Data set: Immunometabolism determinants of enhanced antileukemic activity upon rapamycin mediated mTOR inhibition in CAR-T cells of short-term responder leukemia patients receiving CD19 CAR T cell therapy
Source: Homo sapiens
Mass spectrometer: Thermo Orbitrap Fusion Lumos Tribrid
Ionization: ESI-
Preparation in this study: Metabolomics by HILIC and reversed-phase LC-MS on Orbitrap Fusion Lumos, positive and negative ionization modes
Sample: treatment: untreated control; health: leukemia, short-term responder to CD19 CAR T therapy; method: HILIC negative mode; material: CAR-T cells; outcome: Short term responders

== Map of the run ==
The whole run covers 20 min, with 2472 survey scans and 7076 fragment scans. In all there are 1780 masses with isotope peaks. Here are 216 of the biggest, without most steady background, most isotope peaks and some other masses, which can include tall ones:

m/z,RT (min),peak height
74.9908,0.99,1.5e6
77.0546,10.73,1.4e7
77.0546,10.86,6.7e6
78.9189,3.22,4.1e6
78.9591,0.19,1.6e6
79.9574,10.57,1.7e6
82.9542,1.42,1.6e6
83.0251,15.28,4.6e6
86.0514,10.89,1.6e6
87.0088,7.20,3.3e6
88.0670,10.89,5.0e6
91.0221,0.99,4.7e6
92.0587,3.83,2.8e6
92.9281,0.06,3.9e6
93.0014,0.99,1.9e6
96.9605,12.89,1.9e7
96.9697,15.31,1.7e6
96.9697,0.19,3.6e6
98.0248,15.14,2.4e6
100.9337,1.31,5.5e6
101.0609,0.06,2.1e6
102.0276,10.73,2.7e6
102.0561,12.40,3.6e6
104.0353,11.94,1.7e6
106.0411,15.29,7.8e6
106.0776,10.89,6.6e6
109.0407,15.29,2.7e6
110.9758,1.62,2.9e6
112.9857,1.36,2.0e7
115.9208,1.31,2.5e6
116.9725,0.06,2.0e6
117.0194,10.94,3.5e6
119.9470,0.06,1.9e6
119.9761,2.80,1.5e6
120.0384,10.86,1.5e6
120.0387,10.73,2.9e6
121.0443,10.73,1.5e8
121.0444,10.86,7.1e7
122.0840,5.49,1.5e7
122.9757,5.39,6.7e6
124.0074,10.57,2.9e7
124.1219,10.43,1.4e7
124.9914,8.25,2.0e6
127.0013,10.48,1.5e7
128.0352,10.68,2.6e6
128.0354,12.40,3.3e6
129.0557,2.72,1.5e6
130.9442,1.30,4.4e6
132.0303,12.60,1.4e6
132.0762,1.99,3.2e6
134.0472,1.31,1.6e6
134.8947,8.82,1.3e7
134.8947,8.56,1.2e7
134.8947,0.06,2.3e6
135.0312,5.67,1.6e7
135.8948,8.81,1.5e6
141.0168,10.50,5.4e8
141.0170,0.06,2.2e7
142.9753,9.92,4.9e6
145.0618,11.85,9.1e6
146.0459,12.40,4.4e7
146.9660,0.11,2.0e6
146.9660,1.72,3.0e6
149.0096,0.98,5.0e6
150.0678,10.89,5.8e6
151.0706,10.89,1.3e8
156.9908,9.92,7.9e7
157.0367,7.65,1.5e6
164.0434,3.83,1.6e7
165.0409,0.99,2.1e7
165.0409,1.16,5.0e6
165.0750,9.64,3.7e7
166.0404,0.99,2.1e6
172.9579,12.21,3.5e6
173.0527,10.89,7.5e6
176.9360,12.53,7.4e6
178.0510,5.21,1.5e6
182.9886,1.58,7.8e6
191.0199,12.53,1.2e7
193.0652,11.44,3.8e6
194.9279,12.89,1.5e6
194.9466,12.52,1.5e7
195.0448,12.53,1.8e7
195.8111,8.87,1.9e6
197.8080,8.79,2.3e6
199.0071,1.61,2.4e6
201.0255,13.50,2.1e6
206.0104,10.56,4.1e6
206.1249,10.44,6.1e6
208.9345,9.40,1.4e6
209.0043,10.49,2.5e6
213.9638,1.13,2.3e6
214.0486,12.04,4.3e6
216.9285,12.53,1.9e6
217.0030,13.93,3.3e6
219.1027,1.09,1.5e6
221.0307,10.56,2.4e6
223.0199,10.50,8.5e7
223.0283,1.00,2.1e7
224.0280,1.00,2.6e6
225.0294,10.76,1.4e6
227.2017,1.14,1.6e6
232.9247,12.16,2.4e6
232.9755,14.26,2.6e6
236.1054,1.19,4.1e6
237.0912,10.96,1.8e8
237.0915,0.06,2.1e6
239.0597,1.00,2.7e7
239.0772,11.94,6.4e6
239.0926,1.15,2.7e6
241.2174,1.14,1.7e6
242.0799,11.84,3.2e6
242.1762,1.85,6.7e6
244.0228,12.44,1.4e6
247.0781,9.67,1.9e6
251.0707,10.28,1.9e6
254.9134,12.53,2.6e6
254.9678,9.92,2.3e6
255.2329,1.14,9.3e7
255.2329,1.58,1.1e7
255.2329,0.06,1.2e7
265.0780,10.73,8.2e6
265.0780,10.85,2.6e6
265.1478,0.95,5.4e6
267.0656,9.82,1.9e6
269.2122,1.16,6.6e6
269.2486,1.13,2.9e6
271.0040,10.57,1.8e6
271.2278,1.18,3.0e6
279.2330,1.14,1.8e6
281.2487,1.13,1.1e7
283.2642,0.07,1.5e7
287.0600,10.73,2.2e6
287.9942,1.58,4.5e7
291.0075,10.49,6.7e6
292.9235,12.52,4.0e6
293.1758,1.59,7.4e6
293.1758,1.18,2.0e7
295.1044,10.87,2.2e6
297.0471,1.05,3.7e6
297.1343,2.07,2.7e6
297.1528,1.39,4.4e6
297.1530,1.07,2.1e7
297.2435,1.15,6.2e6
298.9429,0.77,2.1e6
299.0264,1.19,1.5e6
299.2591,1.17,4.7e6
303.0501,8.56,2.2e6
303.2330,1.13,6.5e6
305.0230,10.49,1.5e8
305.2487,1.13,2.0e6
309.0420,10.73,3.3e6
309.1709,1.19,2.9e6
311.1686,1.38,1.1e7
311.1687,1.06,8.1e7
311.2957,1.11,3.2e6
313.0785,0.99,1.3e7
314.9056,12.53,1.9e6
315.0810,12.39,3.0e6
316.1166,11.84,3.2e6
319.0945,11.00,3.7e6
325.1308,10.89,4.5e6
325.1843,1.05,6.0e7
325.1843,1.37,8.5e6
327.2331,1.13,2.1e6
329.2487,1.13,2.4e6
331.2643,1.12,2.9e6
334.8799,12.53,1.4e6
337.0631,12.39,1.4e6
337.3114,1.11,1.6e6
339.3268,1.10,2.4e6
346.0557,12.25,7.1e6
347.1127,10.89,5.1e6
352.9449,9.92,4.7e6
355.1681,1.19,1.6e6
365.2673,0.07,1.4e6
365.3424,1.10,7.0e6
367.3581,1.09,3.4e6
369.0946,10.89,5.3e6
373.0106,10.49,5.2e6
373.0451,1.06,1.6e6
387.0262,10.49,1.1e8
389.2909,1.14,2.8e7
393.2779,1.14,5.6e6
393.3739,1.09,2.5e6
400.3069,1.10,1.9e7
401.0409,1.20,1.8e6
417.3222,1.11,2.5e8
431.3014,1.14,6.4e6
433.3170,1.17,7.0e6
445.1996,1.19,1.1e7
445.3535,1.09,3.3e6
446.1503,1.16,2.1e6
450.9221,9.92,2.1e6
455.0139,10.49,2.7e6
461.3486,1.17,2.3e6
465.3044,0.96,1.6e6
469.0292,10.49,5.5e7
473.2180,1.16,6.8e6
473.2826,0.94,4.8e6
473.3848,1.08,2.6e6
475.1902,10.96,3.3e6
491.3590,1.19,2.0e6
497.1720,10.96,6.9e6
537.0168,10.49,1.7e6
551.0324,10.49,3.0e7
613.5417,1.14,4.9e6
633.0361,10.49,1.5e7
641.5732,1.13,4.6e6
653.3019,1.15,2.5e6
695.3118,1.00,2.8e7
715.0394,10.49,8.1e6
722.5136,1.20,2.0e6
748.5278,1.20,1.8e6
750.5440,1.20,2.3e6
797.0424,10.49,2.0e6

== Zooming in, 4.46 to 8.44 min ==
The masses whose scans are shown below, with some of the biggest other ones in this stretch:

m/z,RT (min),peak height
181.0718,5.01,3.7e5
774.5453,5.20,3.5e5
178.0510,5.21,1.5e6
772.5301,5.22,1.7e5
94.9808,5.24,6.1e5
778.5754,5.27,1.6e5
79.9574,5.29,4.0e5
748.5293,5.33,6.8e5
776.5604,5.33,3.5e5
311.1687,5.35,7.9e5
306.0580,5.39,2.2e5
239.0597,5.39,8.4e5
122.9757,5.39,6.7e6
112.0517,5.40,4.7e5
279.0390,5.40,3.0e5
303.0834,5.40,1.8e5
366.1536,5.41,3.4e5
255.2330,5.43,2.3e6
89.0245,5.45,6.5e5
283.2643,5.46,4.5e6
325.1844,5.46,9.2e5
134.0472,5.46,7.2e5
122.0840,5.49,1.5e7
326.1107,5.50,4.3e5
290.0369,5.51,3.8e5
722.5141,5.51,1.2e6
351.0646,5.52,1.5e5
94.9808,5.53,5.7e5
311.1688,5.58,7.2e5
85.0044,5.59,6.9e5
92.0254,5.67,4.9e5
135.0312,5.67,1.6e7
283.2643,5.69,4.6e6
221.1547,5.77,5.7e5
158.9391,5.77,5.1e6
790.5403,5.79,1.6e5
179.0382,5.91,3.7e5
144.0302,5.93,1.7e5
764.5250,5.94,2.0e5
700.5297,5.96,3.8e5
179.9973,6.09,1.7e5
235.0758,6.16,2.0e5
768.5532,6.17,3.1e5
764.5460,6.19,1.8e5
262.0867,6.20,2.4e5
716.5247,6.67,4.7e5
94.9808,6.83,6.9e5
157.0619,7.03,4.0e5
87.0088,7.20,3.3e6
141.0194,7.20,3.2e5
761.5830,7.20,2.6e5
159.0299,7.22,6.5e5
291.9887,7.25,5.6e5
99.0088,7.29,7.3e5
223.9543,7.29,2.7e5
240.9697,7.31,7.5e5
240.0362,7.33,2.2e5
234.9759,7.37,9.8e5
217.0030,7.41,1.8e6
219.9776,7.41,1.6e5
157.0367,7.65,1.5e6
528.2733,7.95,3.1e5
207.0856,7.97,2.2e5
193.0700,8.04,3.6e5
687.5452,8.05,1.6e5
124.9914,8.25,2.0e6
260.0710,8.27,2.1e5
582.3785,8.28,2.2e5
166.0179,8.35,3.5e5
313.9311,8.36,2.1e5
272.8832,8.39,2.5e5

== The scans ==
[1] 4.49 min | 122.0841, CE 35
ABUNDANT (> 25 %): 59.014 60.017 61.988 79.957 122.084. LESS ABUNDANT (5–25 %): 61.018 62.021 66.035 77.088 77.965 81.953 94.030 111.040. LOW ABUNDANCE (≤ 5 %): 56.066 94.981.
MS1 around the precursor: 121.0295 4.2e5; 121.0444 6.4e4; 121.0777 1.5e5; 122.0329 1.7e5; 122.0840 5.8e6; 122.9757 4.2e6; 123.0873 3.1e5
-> Reads as inorganic or metal-containing ion. A better scan would help confirm this.

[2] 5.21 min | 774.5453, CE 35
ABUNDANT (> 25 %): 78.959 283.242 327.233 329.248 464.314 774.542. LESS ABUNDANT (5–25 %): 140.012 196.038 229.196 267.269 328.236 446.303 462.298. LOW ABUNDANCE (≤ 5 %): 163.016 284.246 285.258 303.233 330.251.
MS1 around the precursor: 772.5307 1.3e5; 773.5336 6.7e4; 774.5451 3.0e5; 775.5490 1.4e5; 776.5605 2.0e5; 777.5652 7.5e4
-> Peaks explained: 329.248 C22H33O2-, 327.233 C22H31O2-, 283.242 C21H31-, 196.038 C5H11NO5P-, 140.012 C2H7NO4P-, 78.959 O3P-. Tentatively the lipid PE O-40:7 (C45H78NO7P, [M-H]-).

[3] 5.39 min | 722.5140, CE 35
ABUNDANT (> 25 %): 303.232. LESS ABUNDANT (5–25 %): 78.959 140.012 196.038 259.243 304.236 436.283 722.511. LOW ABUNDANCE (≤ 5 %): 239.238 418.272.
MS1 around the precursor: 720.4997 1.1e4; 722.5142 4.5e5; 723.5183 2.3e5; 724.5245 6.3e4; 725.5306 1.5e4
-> Likely formula C41H74NO7P ([M-H]-, ion C41H73NO7P-). Likely class: Glycerophospholipids.

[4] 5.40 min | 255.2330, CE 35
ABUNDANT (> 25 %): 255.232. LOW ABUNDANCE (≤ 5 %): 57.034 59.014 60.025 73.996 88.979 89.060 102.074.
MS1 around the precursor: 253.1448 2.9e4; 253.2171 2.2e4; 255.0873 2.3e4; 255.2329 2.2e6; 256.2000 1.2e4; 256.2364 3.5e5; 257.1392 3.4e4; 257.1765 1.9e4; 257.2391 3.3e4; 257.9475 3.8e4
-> Composition C16H31O2-; not identified further. Possibly formed in the source.

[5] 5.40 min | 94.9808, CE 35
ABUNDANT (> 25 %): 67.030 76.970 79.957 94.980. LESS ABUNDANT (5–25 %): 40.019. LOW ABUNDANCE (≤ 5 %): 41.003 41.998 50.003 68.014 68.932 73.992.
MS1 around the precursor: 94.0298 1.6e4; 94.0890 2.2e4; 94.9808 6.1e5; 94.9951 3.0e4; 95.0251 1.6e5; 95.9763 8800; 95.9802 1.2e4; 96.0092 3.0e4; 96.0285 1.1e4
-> Losses from the precursor: H2O to 76.970. Ion formula probably CH3O3S-. Possibly formed in the source.

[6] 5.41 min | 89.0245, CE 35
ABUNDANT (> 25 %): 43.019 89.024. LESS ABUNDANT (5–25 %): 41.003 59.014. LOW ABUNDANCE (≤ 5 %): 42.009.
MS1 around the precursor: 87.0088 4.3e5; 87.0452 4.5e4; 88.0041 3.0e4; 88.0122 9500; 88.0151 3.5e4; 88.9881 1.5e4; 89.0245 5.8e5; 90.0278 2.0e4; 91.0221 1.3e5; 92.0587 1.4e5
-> Composition C3H5O3-; not identified further.

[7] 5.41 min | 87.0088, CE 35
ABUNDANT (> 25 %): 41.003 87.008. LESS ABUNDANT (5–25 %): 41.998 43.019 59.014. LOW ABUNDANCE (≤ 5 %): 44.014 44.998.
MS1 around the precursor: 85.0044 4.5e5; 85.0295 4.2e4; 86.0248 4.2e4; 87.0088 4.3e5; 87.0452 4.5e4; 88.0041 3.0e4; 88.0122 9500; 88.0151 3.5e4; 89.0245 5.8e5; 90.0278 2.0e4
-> Composition C3H3O3-; not identified further.

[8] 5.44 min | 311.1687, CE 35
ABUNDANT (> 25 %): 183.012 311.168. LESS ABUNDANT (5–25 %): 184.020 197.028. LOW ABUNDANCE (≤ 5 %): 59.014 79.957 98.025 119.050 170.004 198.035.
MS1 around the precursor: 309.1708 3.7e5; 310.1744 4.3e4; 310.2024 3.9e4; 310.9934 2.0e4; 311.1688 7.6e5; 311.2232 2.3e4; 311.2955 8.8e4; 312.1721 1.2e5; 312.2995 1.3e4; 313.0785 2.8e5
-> Likely formula C17H28O3S ([M-H]-, ion C17H27O3S-). Likely class: Benzene and substituted derivatives.
Candidates for C17H28O3S [M-H]-, with the chance of each: 4-undecan-3-ylbenzenesulfonic acid, CCCCCCCCC(CC)c1ccc(S(=O)(=O)O)cc1 0.13; 4-undecan-6-ylbenzenesulfonic acid, CCCCCC(CCCCC)c1ccc(S(=O)(=O)O)cc1 0.11; C11-LAS, CCCCCCC(CCCC)c1ccc(S(=O)(=O)O)cc1 0.07; 4-undecan-2-ylbenzenesulfonic acid, CCCCCCCCCC(C)c1ccc(S(=O)(=O)O)cc1 0.07; other 0.62

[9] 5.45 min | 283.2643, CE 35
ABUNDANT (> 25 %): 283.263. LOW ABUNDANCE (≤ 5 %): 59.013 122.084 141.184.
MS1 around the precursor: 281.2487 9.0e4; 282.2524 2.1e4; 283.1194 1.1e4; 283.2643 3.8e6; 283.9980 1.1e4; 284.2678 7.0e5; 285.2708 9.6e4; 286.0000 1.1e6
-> Composition C18H35O2-; not identified further.

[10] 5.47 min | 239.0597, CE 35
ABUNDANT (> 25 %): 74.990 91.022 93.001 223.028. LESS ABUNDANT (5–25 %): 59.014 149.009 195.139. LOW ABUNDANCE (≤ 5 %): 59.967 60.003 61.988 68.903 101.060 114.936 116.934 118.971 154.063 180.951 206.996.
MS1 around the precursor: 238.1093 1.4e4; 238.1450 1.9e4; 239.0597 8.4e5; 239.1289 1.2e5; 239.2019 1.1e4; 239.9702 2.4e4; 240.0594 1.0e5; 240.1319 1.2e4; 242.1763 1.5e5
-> Fragments: 223.028 C7H11O6S-, 149.009 C4H5O6-, 93.001 C2H5O2S-, 91.022 C3H7OS-, 74.990 C2H3OS-, 59.014 C2H3O2-. Level 4: C8H16O6S | [M-H]-.

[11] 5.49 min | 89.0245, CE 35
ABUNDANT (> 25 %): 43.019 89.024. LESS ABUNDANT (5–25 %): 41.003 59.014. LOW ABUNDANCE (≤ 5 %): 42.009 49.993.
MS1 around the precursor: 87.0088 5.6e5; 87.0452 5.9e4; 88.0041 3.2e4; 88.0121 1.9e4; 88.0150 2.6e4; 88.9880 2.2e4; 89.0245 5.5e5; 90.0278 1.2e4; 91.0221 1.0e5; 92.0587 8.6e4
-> Composition C3H5O3-; not identified further.

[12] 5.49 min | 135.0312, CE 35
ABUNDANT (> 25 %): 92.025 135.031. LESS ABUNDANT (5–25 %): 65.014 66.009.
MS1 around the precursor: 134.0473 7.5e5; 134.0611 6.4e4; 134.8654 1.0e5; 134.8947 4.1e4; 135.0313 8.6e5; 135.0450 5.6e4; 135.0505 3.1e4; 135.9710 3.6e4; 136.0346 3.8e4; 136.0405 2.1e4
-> Assigned ions: 92.025 C4H2N3-, 65.014 C3HN2-. Composition C5H3N4O-; not identified further. Likely class: Imidazopyrimidines.

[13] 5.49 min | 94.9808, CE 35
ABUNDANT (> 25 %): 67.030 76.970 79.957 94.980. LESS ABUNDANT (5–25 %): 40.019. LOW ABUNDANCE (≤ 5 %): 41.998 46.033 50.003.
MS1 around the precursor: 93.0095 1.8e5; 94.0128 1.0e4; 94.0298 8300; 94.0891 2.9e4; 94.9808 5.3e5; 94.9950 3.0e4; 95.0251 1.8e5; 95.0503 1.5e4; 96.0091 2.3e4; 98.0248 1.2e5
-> Composition CH3O3S-; not identified further. Possibly formed in the source.

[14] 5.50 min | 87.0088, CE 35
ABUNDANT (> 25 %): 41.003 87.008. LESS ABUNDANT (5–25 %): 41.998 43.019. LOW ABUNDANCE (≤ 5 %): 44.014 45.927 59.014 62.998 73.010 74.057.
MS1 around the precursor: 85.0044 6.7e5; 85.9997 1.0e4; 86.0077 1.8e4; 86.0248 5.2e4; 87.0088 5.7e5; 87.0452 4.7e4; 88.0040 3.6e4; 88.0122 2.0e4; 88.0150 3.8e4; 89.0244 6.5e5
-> Composition C3H3O3-; not identified further.

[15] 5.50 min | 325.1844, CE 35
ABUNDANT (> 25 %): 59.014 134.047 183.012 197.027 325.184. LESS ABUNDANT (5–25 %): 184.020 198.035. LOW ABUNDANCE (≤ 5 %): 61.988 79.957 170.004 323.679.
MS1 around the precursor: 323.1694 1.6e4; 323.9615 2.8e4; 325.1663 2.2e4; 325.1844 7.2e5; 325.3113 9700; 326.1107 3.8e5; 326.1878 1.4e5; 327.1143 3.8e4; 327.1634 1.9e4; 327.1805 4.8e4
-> Likely formula C18H30O3S ([M-H]-, ion C18H29O3S-).
Candidates for C18H30O3S [M-H]-, with the chance of each: 3-dodecan-3-ylbenzenesulfonic acid, CCCCCCCCCC(CC)c1cccc(S(=O)(=O)O)c1 0.16; 4-dodecan-3-ylbenzenesulfonic acid, CCCCCCCCCC(CC)c1ccc(S(=O)(=O)O)cc1 0.12; CCCCCCCCCCC(C)c1cccc(S(=O)(=O)O)c1 (in silico) 0.07; 4-dodecan-2-ylbenzenesulfonic acid, CCCCCCCCCCC(C)c1ccc(S(=O)(=O)O)cc1 0.04; other 0.61

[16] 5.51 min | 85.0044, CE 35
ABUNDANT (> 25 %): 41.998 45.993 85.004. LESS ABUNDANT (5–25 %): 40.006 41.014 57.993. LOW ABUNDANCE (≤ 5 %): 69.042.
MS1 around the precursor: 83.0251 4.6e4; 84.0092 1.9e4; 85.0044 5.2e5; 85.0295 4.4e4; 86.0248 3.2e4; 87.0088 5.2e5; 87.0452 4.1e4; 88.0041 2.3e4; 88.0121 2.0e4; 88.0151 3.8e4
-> Composition C2HN2O2-; not identified further.

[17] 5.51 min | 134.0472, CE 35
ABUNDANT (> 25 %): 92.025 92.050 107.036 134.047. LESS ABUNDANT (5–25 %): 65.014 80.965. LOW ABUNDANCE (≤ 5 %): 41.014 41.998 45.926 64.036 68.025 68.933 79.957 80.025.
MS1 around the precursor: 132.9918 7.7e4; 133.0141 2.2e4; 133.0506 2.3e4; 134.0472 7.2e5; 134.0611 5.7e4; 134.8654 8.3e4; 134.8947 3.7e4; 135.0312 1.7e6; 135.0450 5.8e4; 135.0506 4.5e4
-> Losses from the precursor: HCN to 107.036. [M-H]- of C5H5N5; probably Adenine, Nc1nc[nH]c2ncnc1-2 or a near isomer.
Candidates for C5H5N5 [M-H]-, with the chance of each: Adenine, Nc1nc[nH]c2ncnc1-2 0.46; other 0.54

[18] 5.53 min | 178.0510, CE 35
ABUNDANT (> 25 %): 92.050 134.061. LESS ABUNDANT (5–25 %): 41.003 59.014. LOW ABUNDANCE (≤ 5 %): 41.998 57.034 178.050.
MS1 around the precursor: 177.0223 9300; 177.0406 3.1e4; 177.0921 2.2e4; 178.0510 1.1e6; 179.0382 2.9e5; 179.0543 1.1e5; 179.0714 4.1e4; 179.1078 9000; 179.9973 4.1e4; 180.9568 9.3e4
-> [M-H]- of 4-Acetamidobenzoic acid (C9H9NO3); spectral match. CC(=O)Nc1ccc(C(=O)O)cc1. Belongs to Benzenoids / Benzene and substituted derivatives.

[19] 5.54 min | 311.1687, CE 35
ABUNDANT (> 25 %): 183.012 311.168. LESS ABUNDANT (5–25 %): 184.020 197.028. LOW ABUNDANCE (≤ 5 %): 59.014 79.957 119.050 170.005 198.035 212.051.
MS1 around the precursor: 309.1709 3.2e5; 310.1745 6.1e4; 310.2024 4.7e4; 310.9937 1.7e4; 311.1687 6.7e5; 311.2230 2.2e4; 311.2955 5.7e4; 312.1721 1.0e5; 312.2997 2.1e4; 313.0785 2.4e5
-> Likely formula C17H28O3S ([M-H]-, ion C17H27O3S-).
Candidates for C17H28O3S [M-H]-, with the chance of each: 4-undecan-3-ylbenzenesulfonic acid, CCCCCCCCC(CC)c1ccc(S(=O)(=O)O)cc1 0.13; 4-undecan-6-ylbenzenesulfonic acid, CCCCCC(CCCCC)c1ccc(S(=O)(=O)O)cc1 0.11; C11-LAS, CCCCCCC(CCCC)c1ccc(S(=O)(=O)O)cc1 0.07; 4-undecan-2-ylbenzenesulfonic acid, CCCCCCCCCC(C)c1ccc(S(=O)(=O)O)cc1 0.07; other 0.62

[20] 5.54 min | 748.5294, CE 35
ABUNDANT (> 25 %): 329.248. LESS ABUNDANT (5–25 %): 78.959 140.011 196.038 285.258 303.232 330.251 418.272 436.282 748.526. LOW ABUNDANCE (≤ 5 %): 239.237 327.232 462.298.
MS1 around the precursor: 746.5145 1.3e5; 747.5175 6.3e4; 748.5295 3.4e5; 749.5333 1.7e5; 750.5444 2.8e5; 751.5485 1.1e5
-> Assigned product ions: 436.282 C21H43NO6P-, 329.248 C22H33O2-, 303.232 C20H31O2-, 78.959 O3P-. Likely formula C43H76NO7P ([M-H]-, ion C43H75NO7P-). Likely class: Glycerophospholipids.

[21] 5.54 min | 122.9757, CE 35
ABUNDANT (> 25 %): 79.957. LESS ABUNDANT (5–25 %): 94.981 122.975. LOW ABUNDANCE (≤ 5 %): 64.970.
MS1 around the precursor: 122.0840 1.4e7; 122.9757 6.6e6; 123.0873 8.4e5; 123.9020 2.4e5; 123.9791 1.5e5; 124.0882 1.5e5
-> Likely formula C2H4O4S ([M-H]-, ion C2H3O4S-). Likely class: Organic sulfonic acids and derivatives.
Candidates for C2H4O4S [M-H]-, with the chance of each: Sulfoacetaldehyde, O=CCS(=O)(=O)O 0.48; oxirane-2-sulfonic acid, O=S(=O)(O)C1CO1 0.04; other 0.48

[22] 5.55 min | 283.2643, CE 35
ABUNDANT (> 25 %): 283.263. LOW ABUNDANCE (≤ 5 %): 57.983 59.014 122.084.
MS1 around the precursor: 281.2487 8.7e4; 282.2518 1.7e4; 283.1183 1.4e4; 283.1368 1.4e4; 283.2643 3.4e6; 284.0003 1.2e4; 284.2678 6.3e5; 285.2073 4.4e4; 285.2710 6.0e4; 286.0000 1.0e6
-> Composition C18H35O2-; not identified further.

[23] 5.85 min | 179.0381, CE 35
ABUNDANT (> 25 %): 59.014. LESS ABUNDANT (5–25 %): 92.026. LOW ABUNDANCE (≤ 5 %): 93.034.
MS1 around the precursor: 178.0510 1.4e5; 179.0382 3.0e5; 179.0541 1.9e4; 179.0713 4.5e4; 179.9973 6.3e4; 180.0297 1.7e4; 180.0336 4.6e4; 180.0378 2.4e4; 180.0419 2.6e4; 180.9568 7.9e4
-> Fragments with one fitting formula: 59.014 C2H3O2-. Formula candidates: C6H11O4S- 0.32.

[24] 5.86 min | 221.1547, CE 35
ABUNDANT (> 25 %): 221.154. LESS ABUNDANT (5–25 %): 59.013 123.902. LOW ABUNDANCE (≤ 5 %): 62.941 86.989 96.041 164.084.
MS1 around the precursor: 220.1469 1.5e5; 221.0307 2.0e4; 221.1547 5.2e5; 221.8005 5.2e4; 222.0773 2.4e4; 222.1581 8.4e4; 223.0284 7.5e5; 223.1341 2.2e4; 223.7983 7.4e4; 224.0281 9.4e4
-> Ion formula probably C14H21O2-.

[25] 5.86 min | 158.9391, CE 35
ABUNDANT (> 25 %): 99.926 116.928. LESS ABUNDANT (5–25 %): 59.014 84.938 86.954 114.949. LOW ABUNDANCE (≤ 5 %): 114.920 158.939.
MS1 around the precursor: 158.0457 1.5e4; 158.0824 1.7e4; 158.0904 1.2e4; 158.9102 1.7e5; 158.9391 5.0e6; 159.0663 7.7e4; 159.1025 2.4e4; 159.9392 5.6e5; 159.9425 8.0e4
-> Reads as inorganic or metal-containing ion.

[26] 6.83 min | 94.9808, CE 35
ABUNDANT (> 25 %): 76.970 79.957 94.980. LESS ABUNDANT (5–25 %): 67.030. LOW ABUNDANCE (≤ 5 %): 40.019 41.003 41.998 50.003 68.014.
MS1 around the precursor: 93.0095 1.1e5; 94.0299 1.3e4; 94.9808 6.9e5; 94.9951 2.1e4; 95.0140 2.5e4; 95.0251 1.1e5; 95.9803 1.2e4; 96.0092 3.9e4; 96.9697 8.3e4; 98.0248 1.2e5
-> Losses from the precursor: H2O to 76.970. Ion formula probably CH3O3S-. Possibly formed in the source.

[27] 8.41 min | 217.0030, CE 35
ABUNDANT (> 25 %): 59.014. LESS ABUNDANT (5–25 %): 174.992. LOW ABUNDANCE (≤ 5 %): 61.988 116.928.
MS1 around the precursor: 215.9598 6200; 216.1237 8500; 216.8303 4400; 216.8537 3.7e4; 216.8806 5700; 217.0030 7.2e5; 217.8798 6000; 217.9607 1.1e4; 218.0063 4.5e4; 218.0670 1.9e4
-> Fragments with one fitting formula: 59.014 C2H3O2-. Formula candidates: C4H11O6P2- 0.16.

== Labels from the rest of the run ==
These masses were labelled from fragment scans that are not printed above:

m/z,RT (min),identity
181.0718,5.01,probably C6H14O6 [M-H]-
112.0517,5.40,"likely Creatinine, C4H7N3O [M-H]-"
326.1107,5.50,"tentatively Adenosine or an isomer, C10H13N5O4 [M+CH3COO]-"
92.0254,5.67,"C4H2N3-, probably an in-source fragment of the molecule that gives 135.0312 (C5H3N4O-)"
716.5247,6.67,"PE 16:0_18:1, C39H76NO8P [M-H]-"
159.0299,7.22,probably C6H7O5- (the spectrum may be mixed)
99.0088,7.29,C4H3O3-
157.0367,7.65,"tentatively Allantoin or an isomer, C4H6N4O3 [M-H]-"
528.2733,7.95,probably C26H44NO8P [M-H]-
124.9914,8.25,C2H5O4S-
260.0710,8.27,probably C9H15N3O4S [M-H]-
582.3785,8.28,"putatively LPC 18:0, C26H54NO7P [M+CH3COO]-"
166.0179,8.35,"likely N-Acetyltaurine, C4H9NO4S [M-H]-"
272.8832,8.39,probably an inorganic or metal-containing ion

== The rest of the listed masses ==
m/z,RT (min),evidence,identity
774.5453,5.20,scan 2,"tentatively PE O-40:7, C45H78NO7P [M-H]-"
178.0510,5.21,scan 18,"putatively 4-Acetamidobenzoic acid, C9H9NO3 [M-H]-"
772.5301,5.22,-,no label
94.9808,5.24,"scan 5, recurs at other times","tentatively CH3O3S- (perhaps background, or a peak's tail)"
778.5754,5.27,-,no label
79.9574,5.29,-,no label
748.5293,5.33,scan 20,probably C43H76NO7P [M-H]-
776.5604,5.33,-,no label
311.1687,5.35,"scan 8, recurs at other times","probably C17H28O3S [M-H]- (perhaps background, or a peak's tail)"
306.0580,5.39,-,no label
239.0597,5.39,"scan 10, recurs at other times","probably C8H16O6S [M-H]- (perhaps background, or a peak's tail)"
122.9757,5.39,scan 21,probably C2H4O4S [M-H]-
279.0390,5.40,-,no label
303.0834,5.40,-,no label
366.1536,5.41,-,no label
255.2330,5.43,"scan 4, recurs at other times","C16H31O2- (perhaps background, or a peak's tail)"
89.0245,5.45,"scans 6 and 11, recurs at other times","C3H5O3- (perhaps background, or a peak's tail)"
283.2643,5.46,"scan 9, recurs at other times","C18H35O2- (perhaps background, or a peak's tail)"
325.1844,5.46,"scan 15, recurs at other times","probably C18H30O3S [M-H]- (perhaps background, or a peak's tail)"
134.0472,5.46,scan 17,"likely Adenine or an isomer, C5H5N5 [M-H]-"
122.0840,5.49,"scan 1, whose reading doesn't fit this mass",no label
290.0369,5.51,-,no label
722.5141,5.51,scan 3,probably C41H74NO7P [M-H]-
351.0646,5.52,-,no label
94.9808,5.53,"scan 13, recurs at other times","probably CH3O3S- (perhaps background, or a peak's tail)"
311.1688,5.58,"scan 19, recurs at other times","probably C17H28O3S [M-H]- (perhaps background, or a peak's tail)"
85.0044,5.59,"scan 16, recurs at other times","C2HN2O2- (perhaps background, or a peak's tail)"
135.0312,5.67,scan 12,C5H3N4O-
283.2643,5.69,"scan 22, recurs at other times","C18H35O2- (perhaps background, or a peak's tail)"
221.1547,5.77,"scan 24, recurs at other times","tentatively C14H21O2- (perhaps background, or a peak's tail)"
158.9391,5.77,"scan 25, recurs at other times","probably an inorganic or metal-containing ion (perhaps background, or a peak's tail)"
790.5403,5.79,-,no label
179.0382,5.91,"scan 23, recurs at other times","no label (perhaps background, or a peak's tail)"
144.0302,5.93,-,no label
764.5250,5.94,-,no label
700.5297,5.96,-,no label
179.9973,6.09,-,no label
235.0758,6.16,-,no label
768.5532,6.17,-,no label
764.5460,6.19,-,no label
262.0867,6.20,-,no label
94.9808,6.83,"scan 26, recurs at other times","tentatively CH3O3S- (perhaps background, or a peak's tail)"
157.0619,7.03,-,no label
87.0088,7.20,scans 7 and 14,C3H3O3-
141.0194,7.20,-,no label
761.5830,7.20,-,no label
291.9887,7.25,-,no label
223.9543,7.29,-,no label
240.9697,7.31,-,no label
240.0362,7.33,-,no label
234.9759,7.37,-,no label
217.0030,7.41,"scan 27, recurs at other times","no label (perhaps background, or a peak's tail)"
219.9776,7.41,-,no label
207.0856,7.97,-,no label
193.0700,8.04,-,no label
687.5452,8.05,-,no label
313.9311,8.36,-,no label